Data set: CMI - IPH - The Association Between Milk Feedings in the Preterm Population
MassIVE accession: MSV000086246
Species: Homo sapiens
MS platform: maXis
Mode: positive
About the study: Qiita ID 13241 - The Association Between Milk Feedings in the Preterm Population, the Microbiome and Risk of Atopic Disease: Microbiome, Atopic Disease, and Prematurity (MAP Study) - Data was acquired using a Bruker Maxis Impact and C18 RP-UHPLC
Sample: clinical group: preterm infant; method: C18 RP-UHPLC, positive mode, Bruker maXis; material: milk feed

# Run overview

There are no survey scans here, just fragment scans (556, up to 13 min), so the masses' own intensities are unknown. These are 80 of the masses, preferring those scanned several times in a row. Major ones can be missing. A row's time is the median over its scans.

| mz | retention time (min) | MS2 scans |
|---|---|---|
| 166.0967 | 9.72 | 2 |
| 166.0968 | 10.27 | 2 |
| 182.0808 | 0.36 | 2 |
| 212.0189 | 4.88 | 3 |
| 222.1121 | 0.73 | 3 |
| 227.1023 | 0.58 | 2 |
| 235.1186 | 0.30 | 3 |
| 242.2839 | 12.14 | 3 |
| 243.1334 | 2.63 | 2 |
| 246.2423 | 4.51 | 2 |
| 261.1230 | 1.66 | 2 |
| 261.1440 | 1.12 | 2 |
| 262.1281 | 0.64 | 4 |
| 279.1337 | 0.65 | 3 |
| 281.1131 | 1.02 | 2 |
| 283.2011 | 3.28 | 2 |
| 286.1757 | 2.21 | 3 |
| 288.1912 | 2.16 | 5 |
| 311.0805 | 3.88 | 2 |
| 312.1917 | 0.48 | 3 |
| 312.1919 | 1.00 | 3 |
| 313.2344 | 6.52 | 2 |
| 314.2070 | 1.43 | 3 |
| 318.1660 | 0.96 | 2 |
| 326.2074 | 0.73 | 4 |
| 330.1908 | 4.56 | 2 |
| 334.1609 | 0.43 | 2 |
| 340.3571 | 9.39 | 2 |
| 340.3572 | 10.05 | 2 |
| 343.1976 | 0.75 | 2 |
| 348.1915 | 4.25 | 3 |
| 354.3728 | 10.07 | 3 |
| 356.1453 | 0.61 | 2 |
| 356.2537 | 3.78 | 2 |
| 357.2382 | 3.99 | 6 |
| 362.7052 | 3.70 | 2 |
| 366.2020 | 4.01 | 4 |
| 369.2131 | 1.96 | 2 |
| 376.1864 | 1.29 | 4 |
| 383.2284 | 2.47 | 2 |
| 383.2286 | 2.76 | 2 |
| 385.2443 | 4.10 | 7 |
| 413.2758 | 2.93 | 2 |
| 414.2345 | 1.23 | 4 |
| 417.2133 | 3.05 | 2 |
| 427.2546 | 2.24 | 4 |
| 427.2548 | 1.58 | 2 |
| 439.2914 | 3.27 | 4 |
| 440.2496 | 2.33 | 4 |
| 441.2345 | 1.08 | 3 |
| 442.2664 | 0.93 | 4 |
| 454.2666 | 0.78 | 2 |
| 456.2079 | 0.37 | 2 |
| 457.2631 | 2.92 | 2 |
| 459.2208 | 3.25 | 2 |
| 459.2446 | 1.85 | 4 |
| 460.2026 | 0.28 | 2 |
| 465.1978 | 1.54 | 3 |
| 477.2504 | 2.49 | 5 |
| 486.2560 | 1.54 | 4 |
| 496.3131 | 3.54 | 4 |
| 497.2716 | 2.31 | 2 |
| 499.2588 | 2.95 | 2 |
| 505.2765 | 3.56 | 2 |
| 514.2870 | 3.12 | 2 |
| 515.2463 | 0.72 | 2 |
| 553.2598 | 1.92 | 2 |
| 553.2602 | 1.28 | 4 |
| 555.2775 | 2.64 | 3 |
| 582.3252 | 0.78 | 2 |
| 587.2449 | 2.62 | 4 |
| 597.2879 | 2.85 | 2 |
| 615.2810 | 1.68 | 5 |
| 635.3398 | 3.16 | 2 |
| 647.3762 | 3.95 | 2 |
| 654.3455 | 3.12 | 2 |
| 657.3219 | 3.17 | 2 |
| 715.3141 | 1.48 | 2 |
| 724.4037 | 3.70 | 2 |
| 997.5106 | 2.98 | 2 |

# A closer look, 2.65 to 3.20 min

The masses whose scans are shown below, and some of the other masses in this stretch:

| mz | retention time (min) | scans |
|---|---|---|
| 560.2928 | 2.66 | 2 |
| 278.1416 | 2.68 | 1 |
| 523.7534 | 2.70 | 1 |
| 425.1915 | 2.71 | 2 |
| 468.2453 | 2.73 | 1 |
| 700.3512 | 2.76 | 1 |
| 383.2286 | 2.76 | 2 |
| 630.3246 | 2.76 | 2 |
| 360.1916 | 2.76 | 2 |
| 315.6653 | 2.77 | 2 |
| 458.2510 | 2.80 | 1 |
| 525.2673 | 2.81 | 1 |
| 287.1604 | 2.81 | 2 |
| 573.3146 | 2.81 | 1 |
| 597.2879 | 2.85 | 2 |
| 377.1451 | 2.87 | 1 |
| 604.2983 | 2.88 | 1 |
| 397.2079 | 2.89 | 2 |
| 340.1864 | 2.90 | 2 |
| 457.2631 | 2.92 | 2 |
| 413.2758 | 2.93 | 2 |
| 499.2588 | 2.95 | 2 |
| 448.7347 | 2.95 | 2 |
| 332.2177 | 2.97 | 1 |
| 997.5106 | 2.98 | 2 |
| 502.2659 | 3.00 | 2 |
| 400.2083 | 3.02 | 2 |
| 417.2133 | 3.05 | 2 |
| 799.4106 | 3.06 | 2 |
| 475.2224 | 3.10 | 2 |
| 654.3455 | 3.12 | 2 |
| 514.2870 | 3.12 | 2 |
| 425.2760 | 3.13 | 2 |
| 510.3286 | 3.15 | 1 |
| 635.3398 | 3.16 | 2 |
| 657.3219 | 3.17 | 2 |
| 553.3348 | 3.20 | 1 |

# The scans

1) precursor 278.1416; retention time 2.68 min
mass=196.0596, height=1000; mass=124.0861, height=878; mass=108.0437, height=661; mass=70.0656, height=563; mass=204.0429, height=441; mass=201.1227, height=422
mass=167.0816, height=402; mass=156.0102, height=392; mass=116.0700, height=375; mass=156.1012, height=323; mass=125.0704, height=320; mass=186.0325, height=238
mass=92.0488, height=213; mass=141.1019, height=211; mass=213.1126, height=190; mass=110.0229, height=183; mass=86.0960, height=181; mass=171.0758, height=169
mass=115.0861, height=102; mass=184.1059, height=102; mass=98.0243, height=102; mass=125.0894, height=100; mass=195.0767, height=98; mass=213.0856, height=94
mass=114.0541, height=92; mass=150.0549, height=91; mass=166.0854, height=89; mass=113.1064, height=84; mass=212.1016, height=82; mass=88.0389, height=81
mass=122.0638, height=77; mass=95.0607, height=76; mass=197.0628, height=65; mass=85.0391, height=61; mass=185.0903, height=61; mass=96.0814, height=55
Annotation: Low-mass fragments fit 124.0861 C6H10N3+, 116.0700 C5H10NO2+, 114.0541 C5H8NO2+, 113.1064 C6H13N2+, 95.0607 C5H7N2+, 92.0488 C6H6N+, 88.0389 C3H6NO2+, 86.0960 C5H12N+, 70.0656 C4H8N+.

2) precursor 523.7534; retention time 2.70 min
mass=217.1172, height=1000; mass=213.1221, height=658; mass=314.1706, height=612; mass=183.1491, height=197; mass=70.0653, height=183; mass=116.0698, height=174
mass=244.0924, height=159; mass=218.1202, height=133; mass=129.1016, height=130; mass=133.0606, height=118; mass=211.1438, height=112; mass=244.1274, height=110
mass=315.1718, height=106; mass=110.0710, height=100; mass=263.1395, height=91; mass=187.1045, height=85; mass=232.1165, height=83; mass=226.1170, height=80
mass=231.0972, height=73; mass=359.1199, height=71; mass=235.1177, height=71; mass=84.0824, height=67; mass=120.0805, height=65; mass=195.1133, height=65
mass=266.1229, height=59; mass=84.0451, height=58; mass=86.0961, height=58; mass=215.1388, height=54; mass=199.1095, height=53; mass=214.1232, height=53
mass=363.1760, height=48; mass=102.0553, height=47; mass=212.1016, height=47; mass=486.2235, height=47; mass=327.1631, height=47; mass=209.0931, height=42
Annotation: Low-mass fragments fit 120.0805 C8H10N+, 116.0698 C5H10NO2+, 110.0710 C5H8N3+, 86.0961 C5H12N+, 70.0653 C4H8N+.

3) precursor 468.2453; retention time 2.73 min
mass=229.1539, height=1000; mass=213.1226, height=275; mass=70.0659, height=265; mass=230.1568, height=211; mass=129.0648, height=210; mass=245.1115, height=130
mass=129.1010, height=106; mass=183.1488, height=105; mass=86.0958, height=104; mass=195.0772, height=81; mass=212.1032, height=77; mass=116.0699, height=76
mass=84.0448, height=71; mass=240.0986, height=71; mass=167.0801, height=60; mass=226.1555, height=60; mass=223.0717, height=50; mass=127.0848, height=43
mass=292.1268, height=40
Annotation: Best ion formula, uncertain: C21H34N5O7+. This spectrum alone may not be enough to confirm it. (p = 0.55).
Chance of each structure for C21H33N5O7 [M+H]+:
- 9% CC(C)CC(NC(=O)C1CCCN1C(=O)C(CCC(N)=O)NC(=O)C1CCC(=O)N1)C(=O)O
- 3% CCC(C)C(NC(=O)C1CCCN1C(=O)C(CCC(N)=O)NC(=O)C1CCC(=O)N1)C(=O)O (in silico)
- 88% other
Assigned peaks:
- m/z 245.1115 C8H15N5O4+•
- m/z 229.1539 C11H21N2O3+
- m/z 223.0717 C10H11N2O4+
- m/z 213.1226 C10H17N2O3+
- m/z 212.1032 C9H14N3O3+
- m/z 183.1488 C10H19N2O+
- m/z 129.1010 C6H13N2O+
- m/z 129.0648 C5H9N2O2+
- m/z 116.0699 C5H10NO2+
- m/z 86.0958 C5H12N+
- m/z 84.0448 C4H6NO+
- m/z 70.0659 C4H8N+

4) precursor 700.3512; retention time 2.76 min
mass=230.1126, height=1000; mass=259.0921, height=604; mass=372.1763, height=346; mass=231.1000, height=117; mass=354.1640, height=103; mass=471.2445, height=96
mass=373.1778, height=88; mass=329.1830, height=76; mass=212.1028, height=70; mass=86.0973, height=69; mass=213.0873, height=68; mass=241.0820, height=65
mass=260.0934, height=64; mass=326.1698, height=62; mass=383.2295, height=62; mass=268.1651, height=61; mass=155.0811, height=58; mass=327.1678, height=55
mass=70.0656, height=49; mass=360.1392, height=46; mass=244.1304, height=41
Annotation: [M+H]+ of C30H49N7O12; a weak lead is CCC(C)C(NC(=O)C(CCC(=O)O)NC(=O)C(N)CCC(=O)O)C(=O)NC(C(=O)N1CCCC1C(=O)NC(CC(N)=O)C(=O)O)C(C)C or something close to it. (p = 0.52).
Chance of each structure for C30H49N7O12 [M+H]+:
- 33% CCC(C)C(NC(=O)C(CCC(=O)O)NC(=O)C(N)CCC(=O)O)C(=O)NC(C(=O)N1CCCC1C(=O)NC(CC(N)=O)C(=O)O)C(C)C
- 67% other
Assigned peaks:
- m/z 326.1698 C15H24N3O5+
- m/z 268.1651 C13H22N3O3+
- m/z 244.1304 C11H14N7+
- m/z 230.1126 C9H16N3O4+
- m/z 212.1028 C9H14N3O3+
- m/z 155.0811 C7H11N2O2+
- m/z 70.0656 C4H8N+

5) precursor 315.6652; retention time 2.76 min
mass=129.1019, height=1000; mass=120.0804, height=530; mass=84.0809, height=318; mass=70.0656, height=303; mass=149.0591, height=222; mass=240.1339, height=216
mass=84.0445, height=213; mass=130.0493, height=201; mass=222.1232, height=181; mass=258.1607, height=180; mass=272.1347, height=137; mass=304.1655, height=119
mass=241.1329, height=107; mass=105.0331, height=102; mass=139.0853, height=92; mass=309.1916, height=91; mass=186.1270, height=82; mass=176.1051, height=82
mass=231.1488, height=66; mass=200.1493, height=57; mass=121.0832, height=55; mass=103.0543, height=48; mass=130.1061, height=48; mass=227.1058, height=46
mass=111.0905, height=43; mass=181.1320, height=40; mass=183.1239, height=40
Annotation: Low-mass fragments fit 84.0809 C5H10N+, 84.0445 C4H6NO+, 70.0656 C4H8N+.

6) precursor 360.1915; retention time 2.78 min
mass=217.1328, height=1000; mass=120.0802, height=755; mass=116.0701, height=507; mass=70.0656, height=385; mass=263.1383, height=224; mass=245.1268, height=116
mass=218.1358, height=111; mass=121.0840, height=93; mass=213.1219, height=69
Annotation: [M+H]+ of C19H25N3O4; a weak lead is Pro-Phe-Pro, O=C(NC(Cc1ccccc1)C(=O)N1CCCC1C(=O)O)C1CCCN1 or something close to it. (p = 0.57). Likely class: Polypeptides.
Assigned peaks:
- m/z 263.1383 C14H19N2O3+ loss of C5H7NO
- m/z 217.1328 C13H17N2O+
- m/z 213.1219 C10H17N2O3+
- m/z 120.0802 C8H10N+
- m/z 116.0701 C5H10NO2+
- m/z 70.0656 C4H8N+

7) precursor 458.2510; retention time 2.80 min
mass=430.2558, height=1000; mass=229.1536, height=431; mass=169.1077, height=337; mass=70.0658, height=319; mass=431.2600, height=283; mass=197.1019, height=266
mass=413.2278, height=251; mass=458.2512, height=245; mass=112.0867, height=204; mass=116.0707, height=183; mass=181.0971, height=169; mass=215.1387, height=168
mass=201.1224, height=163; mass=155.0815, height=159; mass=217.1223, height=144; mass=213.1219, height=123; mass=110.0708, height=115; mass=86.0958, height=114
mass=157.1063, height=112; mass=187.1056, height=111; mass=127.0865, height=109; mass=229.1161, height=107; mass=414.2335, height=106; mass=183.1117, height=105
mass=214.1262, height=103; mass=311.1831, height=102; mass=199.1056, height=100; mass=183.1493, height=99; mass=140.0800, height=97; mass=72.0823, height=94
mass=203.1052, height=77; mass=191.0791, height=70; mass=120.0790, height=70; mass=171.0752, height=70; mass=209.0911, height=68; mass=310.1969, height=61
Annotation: Best ion formula, uncertain: C22H32N7O4+. (p = 0.69).
Chance of each structure for C22H31N7O4 [M+H]+:
- 8% N=C(N)NCCCC1NC(=O)CNC(=O)C2CCCN2C(=O)C(Cc2ccccc2)NC1=O (in silico)
- 4% N=C(N)NCCCC1NC(=O)C2CCCN2C(=O)C(Cc2ccccc2)NC(=O)CNC1=O (in silico)
- 88% other
Assigned peaks:
- m/z 458.2512 C22H32N7O4+ precursor
- m/z 430.2558 C21H32N7O3+ loss of CO
- m/z 413.2278 C21H29N6O3+ loss of CH3NO
- m/z 310.1969 C13H24N7O2+
- m/z 229.1536 C11H21N2O3+
- m/z 229.1161 C8H15N5O3+•
- m/z 217.1223 C14H17O2+
- m/z 215.1387 C10H19N2O3+
- m/z 213.1219 C8H15N5O2+•
- m/z 209.0911 C10H13N2O3+
- m/z 201.1224 C9H17N2O3+
- m/z 197.1019 C8H13N4O2+
- m/z 183.1493 C10H19N2O+
- m/z 183.1117 C9H15N2O2+
- m/z 181.0971 C9H13N2O2+
- m/z 171.0752 C7H11N2O3+
- m/z 169.1077 C7H13N4O+
- m/z 155.0815 C7H11N2O2+
- m/z 127.0865 C6H11N2O+
- m/z 116.0707 C5H10NO2+
- m/z 112.0867 C5H10N3+
- m/z 110.0708 C5H8N3+
- m/z 86.0958 C5H12N+
- m/z 70.0658 C4H8N+

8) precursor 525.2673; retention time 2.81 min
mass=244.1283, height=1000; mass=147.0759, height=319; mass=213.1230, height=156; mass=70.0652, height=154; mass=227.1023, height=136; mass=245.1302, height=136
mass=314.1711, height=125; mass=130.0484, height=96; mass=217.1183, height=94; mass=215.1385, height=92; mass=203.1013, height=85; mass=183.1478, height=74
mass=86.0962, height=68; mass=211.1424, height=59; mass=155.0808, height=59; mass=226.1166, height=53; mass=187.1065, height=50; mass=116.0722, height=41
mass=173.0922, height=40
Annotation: C23H37N6O8+; most likely C23H36N6O8 as [M+H]+. No structure assigned. (p = 0.84). Likely class: Polypeptides.
Chance of each structure for C23H36N6O8 [M+H]+:
- 9% CC(C)CC(NC(=O)CNC(=O)C1CCC(=O)N1)C(=O)N1CCCC1C(=O)NC(CCC(N)=O)C(=O)O (in silico)
- 4% CCC(C)C(NC(=O)CNC(=O)C1CCC(=O)N1)C(=O)N1CCCC1C(=O)NC(CCC(N)=O)C(=O)O (in silico)
- 87% other
Assigned peaks:
- m/z 314.1711 C14H24N3O5+
- m/z 244.1283 C10H18N3O4+
- m/z 227.1023 C10H15N2O4+
- m/z 215.1385 C10H19N2O3+
- m/z 213.1230 C10H17N2O3+
- m/z 203.1013 C8H15N2O4+
- m/z 187.1065 C8H15N2O3+
- m/z 173.0922 C7H13N2O3+
- m/z 155.0808 C7H11N2O2+
- m/z 147.0759 C5H11N2O3+
- m/z 86.0962 C5H12N+
- m/z 70.0652 C4H8N+

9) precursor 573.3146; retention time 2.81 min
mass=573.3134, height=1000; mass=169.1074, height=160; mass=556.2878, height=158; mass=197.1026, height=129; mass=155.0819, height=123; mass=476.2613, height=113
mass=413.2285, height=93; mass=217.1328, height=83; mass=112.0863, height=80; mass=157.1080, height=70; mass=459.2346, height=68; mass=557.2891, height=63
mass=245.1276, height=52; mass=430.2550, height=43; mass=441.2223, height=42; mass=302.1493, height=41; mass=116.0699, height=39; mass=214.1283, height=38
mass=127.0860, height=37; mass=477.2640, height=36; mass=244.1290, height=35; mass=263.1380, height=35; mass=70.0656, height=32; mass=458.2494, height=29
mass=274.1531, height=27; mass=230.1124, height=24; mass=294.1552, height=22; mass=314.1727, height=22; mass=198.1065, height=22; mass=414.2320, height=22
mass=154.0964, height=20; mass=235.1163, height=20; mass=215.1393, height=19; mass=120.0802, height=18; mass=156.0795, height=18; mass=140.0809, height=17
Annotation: [M+H]+ of C27H40N8O6; a weak lead is NC(N)=NCCCC(N)C(=O)NCC(=O)N1CCCC1C(=O)NC(Cc1ccccc1)C(=O)N1CCCC1C(=O)O or something close to it. (p = 0.51). Likely class: Polypeptides.
Chance of each structure for C27H40N8O6 [M+H]+:
- 13% NC(N)=NCCCC(N)C(=O)NCC(=O)N1CCCC1C(=O)NC(Cc1ccccc1)C(=O)N1CCCC1C(=O)O
- 87% other
Assigned peaks:
- m/z 573.3134 C27H41N8O6+ precursor
- m/z 556.2878 C27H38N7O6+ loss of NH3
- m/z 476.2613 C22H34N7O5+ loss of C5H7NO
- m/z 459.2346 C22H31N6O5+
- m/z 458.2494 C22H32N7O4+
- m/z 441.2223 C22H29N6O4+
- m/z 430.2550 C21H32N7O3+
- m/z 413.2285 C21H29N6O3+
- m/z 314.1727 C15H20N7O+
- m/z 302.1493 C16H20N3O3+
- m/z 294.1552 C13H20N5O3+
- m/z 274.1531 C13H18N6O+•
- m/z 263.1380 C14H19N2O3+
- m/z 245.1276 C14H17N2O2+
- m/z 235.1163 C10H19O6+
- m/z 230.1124 C9H16N3O4+
- m/z 217.1328 C13H17N2O+
- m/z 215.1393 C10H19N2O3+
- m/z 197.1026 C8H13N4O2+
- m/z 169.1074 C7H13N4O+
- m/z 157.1080 C6H13N4O+
- m/z 156.0795 C11H10N+
- m/z 155.0819 C7H11N2O2+
- m/z 154.0964 C7H12N3O+
- m/z 140.0809 C6H10N3O+
- m/z 127.0860 C6H11N2O+
- m/z 120.0802 C8H10N+
- m/z 116.0699 C5H10NO2+
- m/z 112.0863 C5H10N3+
- m/z 70.0656 C4H8N+

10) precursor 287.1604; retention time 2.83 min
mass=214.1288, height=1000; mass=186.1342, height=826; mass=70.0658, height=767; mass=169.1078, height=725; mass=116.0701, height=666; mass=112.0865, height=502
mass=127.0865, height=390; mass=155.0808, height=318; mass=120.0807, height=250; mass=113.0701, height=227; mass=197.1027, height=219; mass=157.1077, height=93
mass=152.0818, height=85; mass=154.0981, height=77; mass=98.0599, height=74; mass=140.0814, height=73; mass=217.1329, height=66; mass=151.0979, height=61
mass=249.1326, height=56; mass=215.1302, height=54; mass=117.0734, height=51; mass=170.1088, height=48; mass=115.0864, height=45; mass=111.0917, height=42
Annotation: Low-mass fragments fit 169.1078 C7H13N4O+, 157.1077 C6H13N4O+, 140.0814 C6H10N3O+, 127.0865 C6H11N2O+, 120.0807 C8H10N+, 116.0701 C5H10NO2+, 113.0701 C5H9N2O+, 112.0865 C5H10N3+, 98.0599 C5H8NO+.

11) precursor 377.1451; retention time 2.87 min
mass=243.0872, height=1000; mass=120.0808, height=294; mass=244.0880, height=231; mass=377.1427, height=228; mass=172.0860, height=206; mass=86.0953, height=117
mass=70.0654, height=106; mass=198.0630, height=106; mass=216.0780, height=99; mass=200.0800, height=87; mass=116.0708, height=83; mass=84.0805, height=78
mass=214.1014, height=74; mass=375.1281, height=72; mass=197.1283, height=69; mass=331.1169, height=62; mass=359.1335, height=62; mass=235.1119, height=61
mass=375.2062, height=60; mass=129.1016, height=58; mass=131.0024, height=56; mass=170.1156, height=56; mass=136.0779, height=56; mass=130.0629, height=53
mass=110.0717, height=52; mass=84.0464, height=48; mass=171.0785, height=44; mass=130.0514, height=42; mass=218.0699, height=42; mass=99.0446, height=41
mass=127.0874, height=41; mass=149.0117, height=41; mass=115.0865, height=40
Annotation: [M+H]+ of C17H20N4O6, probably Riboflavin, Cc1cc2nc3c(=O)[nH]c(=O)nc-3n(CC(O)C(O)C(O)CO)c2cc1C. (p = 0.84). Likely class: Pteridines and derivatives.
Chance of each structure for C17H20N4O6 [M+H]+:
- 84% Riboflavin, Cc1cc2nc3c(=O)[nH]c(=O)nc-3n(CC(O)C(O)C(O)CO)c2cc1C
- 16% other
Assigned peaks:
- m/z 377.1427 C17H21N4O6+ precursor
- m/z 359.1335 C17H19N4O5+ loss of H2O
- m/z 243.0872 C12H11N4O2+ (piece *n1c2nc(=O)[nH]c(=O)c-2nc2cc(C)c(C)cc21)
- m/z 218.0699 C14H8N3+
- m/z 198.0630 C8H10N2O4+•
- m/z 197.1283 C10H17N2O2+
- m/z 172.0860 C10H10N3+
- m/z 129.1016 C6H13N2O+
- m/z 120.0808 C8H10N+
- m/z 116.0708 C5H10NO2+
- m/z 115.0865 C5H11N2O+
- m/z 110.0717 C5H8N3+
- m/z 99.0446 C5H7O2+
- m/z 86.0953 C5H12N+
- m/z 84.0805 C5H10N+
- m/z 70.0654 C4H8N+

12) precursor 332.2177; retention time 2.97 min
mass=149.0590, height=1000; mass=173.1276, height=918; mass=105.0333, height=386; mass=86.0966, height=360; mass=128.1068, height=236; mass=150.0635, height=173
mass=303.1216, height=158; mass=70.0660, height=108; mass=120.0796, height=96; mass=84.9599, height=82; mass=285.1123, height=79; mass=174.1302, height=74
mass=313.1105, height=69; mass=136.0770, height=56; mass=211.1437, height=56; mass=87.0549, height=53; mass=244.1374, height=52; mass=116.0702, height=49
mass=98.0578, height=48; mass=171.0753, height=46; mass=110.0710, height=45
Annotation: C15H30N3O5+; most likely C15H29N3O5 as [M+H]+. No structure assigned. (p = 0.96). Likely class: Carboxylic acids and derivatives.
Chance of each structure for C15H29N3O5 [M+H]+:
- 15% Ser-Leu-Leu, CC(C)CC(NC(=O)C(CC(C)C)NC(=O)C(N)CO)C(=O)O
- 5% Ser-Ile-Leu, CCC(C)C(NC(=O)C(N)CO)C(=O)NC(CC(C)C)C(=O)O
- 4% Ser-Leu-Ile, CCC(C)C(NC(=O)C(CC(C)C)NC(=O)C(N)CO)C(=O)O
- 4% Ser-Ile-Ile, CCC(C)C(NC(=O)C(NC(=O)C(N)CO)C(C)CC)C(=O)O
- 72% other
Assigned peaks:
- m/z 211.1437 C11H19N2O2+
- m/z 173.1276 C8H17N2O2+
- m/z 171.0753 C7H11N2O3+
- m/z 149.0590 C9H9O2+
- m/z 128.1068 C7H14NO+
- m/z 120.0796 C8H10N+
- m/z 116.0702 C5H10NO2+
- m/z 110.0710 C5H8N3+
- m/z 105.0333 C7H5O+
- m/z 87.0549 C3H7N2O+
- m/z 86.0966 C5H12N+

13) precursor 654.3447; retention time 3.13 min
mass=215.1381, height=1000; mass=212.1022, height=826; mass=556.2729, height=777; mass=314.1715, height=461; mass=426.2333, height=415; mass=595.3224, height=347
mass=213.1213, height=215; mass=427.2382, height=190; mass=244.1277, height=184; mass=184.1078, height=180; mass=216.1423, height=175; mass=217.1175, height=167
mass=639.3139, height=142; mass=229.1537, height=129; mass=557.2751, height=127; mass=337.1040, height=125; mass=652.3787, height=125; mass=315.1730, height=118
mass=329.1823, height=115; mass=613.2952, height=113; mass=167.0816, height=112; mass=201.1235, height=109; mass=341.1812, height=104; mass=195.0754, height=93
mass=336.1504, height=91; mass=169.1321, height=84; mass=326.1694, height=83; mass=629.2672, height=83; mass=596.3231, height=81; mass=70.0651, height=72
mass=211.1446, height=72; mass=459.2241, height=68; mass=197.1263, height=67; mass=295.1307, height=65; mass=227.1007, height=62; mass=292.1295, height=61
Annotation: Best ion formula, uncertain: C29H48N7O10+. (p = 0.59).
Assigned peaks:
- m/z 595.3224 C28H45N5O9+•
- m/z 337.1040 C16H13N6O3+
- m/z 336.1504 C11H22N5O7+
- m/z 326.1694 C15H24N3O5+
- m/z 244.1277 C10H18N3O4+
- m/z 229.1537 C11H21N2O3+
- m/z 217.1175 C9H17N2O4+
- m/z 215.1381 C10H19N2O3+
- m/z 213.1213 C8H15N5O2+•
- m/z 212.1022 C9H14N3O3+
- m/z 211.1446 C11H19N2O2+
- m/z 201.1235 C9H17N2O3+
- m/z 195.0754 C9H11N2O3+
- m/z 184.1078 C8H14N3O2+
- m/z 167.0816 C8H11N2O2+
- m/z 70.0651 C4H8N+

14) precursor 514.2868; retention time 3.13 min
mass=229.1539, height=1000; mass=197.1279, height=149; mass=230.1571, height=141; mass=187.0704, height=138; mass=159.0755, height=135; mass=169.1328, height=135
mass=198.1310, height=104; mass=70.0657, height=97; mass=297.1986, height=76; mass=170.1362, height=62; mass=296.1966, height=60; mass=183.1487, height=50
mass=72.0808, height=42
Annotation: C23H40N5O8+; most likely C23H39N5O8 as [M+H]+. No structure assigned. A better scan would help confirm this. (p = 0.89).
Assigned peaks:
- m/z 296.1966 C15H26N3O3+
- m/z 229.1539 C11H21N2O3+
- m/z 197.1279 C10H17N2O2+
- m/z 187.0704 C7H11N2O4+
- m/z 183.1487 C10H19N2O+
- m/z 169.1328 C9H17N2O+
- m/z 159.0755 C6H11N2O3+
- m/z 72.0808 C4H10N+
- m/z 70.0657 C4H8N+

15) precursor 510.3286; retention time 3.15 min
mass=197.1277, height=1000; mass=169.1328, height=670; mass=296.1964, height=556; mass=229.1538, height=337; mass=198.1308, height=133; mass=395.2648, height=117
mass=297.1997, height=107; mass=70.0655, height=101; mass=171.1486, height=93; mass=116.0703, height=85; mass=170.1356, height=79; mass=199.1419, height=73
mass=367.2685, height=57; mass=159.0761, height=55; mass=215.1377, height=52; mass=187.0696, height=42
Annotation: C25H44N5O6+; most likely C25H43N5O6 as [M+H]+. No structure assigned. (p = 1.00). Likely class: Polypeptides.
Chance of each structure for C25H43N5O6 [M+H]+:
- 16% CC(C)C(NC(=O)C1CCCN1)C(=O)NC(C(=O)NC(C(=O)N1CCCC1C(=O)O)C(C)C)C(C)C (in silico)
- 8% CC(C)C(N)C(=O)NC(C(=O)N1CCCC1C(=O)NC(C(=O)N1CCCC1C(=O)O)C(C)C)C(C)C
- 7% CC(C)C(N)C(=O)NC(C(=O)NC(C(=O)N1CCCC1C(=O)N1CCCC1C(=O)O)C(C)C)C(C)C
- 69% other
Assigned peaks:
- m/z 395.2648 C20H35N4O4+
- m/z 367.2685 C19H35N4O3+
- m/z 296.1964 C15H26N3O3+
- m/z 229.1538 C11H21N2O3+
- m/z 215.1377 C10H19N2O3+
- m/z 197.1277 C10H17N2O2+
- m/z 171.1486 C9H19N2O+
- m/z 169.1328 C9H17N2O+
- m/z 159.0761 C6H11N2O3+
- m/z 116.0703 C5H10NO2+
- m/z 70.0655 C4H8N+

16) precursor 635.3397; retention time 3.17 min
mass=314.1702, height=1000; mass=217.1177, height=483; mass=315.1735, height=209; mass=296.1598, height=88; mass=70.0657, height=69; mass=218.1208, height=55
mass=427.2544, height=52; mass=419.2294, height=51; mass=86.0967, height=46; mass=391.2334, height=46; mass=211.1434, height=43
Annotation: C30H47N6O9+; most likely C30H46N6O9 as [M+H]+. No structure assigned. (p = 0.93). Likely class: Polypeptides.
Chance of each structure for C30H46N6O9 [M+H]+:
- 13% CC(C)CC(NC(=O)C1CCCN1C(=O)C1CCC(=O)N1)C(=O)N1CCCC1C(=O)N1CCCC1C(=O)NC(C(=O)O)C(C)O (in silico)
- 3% CCC(C)C(NC(=O)C1CCCN1C(=O)C1CCC(=O)N1)C(=O)N1CCCC1C(=O)N1CCCC1C(=O)NC(C(=O)O)C(C)O (in silico)
- 84% other
Assigned peaks:
- m/z 427.2544 C20H35N4O6+
- m/z 314.1702 C14H24N3O5+
- m/z 296.1598 C14H22N3O4+
- m/z 217.1177 C9H17N2O4+
- m/z 211.1434 C11H19N2O2+
- m/z 86.0967 C5H12N+
- m/z 70.0657 C4H8N+

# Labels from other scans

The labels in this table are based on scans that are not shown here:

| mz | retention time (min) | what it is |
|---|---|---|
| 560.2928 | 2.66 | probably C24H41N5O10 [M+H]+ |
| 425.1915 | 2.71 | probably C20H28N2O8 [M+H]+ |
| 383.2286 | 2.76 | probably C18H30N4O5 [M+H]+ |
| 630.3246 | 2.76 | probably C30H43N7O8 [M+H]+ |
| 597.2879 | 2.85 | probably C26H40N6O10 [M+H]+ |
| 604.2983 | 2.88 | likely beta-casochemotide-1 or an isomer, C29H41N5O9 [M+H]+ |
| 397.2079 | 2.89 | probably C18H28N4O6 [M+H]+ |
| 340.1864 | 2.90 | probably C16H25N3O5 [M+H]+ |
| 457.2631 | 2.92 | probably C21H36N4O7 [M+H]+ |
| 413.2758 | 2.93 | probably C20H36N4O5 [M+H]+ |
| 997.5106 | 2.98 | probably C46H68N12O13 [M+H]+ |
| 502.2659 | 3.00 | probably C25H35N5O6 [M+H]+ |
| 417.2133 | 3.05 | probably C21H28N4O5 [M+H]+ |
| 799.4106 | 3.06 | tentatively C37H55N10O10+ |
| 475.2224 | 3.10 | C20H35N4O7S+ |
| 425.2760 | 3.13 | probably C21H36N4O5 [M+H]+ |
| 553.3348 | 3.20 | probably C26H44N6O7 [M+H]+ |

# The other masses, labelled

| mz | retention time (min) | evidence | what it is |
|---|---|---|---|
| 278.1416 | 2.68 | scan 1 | unknown |
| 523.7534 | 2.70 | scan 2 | unknown |
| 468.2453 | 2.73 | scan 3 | tentatively C21H34N5O7+ |
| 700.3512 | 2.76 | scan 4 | tentatively CCC(C)C(NC(=O)C(CCC(=O)O)NC(=O)C(N)CCC(=O)O)C(=O)NC(C(=O)N1CCCC1C(=O)NC(CC(N)=O)C(=O)O)C(C)C or an isomer, C30H49N7O12 [M+H]+ |
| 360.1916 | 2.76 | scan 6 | tentatively Pro-Phe-Pro or an isomer, C19H25N3O4 [M+H]+ |
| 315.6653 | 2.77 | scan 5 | unknown |
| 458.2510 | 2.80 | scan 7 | tentatively C22H32N7O4+ |
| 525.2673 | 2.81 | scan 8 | probably C23H36N6O8 [M+H]+ |
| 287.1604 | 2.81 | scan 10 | unknown |
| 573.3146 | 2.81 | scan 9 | tentatively NC(N)=NCCCC(N)C(=O)NCC(=O)N1CCCC1C(=O)NC(Cc1ccccc1)C(=O)N1CCCC1C(=O)O or an isomer, C27H40N8O6 [M+H]+ |
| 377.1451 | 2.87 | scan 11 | likely Riboflavin, C17H20N4O6 [M+H]+ |
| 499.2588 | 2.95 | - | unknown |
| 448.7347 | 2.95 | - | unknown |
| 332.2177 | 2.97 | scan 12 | probably C15H29N3O5 [M+H]+ |
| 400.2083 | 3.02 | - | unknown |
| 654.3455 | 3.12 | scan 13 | tentatively C29H48N7O10+ |
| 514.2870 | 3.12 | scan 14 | probably C23H39N5O8 [M+H]+ |
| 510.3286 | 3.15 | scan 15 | probably C25H43N5O6 [M+H]+ |
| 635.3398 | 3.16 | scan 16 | probably C30H46N6O9 [M+H]+ |
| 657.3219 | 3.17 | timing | probably [M+Na]+ of the molecule that gives 635.3398 (C30H46N6O9) |

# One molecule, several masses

- At 3.16 min, 2 masses probably come from one molecule, C30H46N6O9: 635.3398 [M+H]+ and 657.3219 [M+Na]+.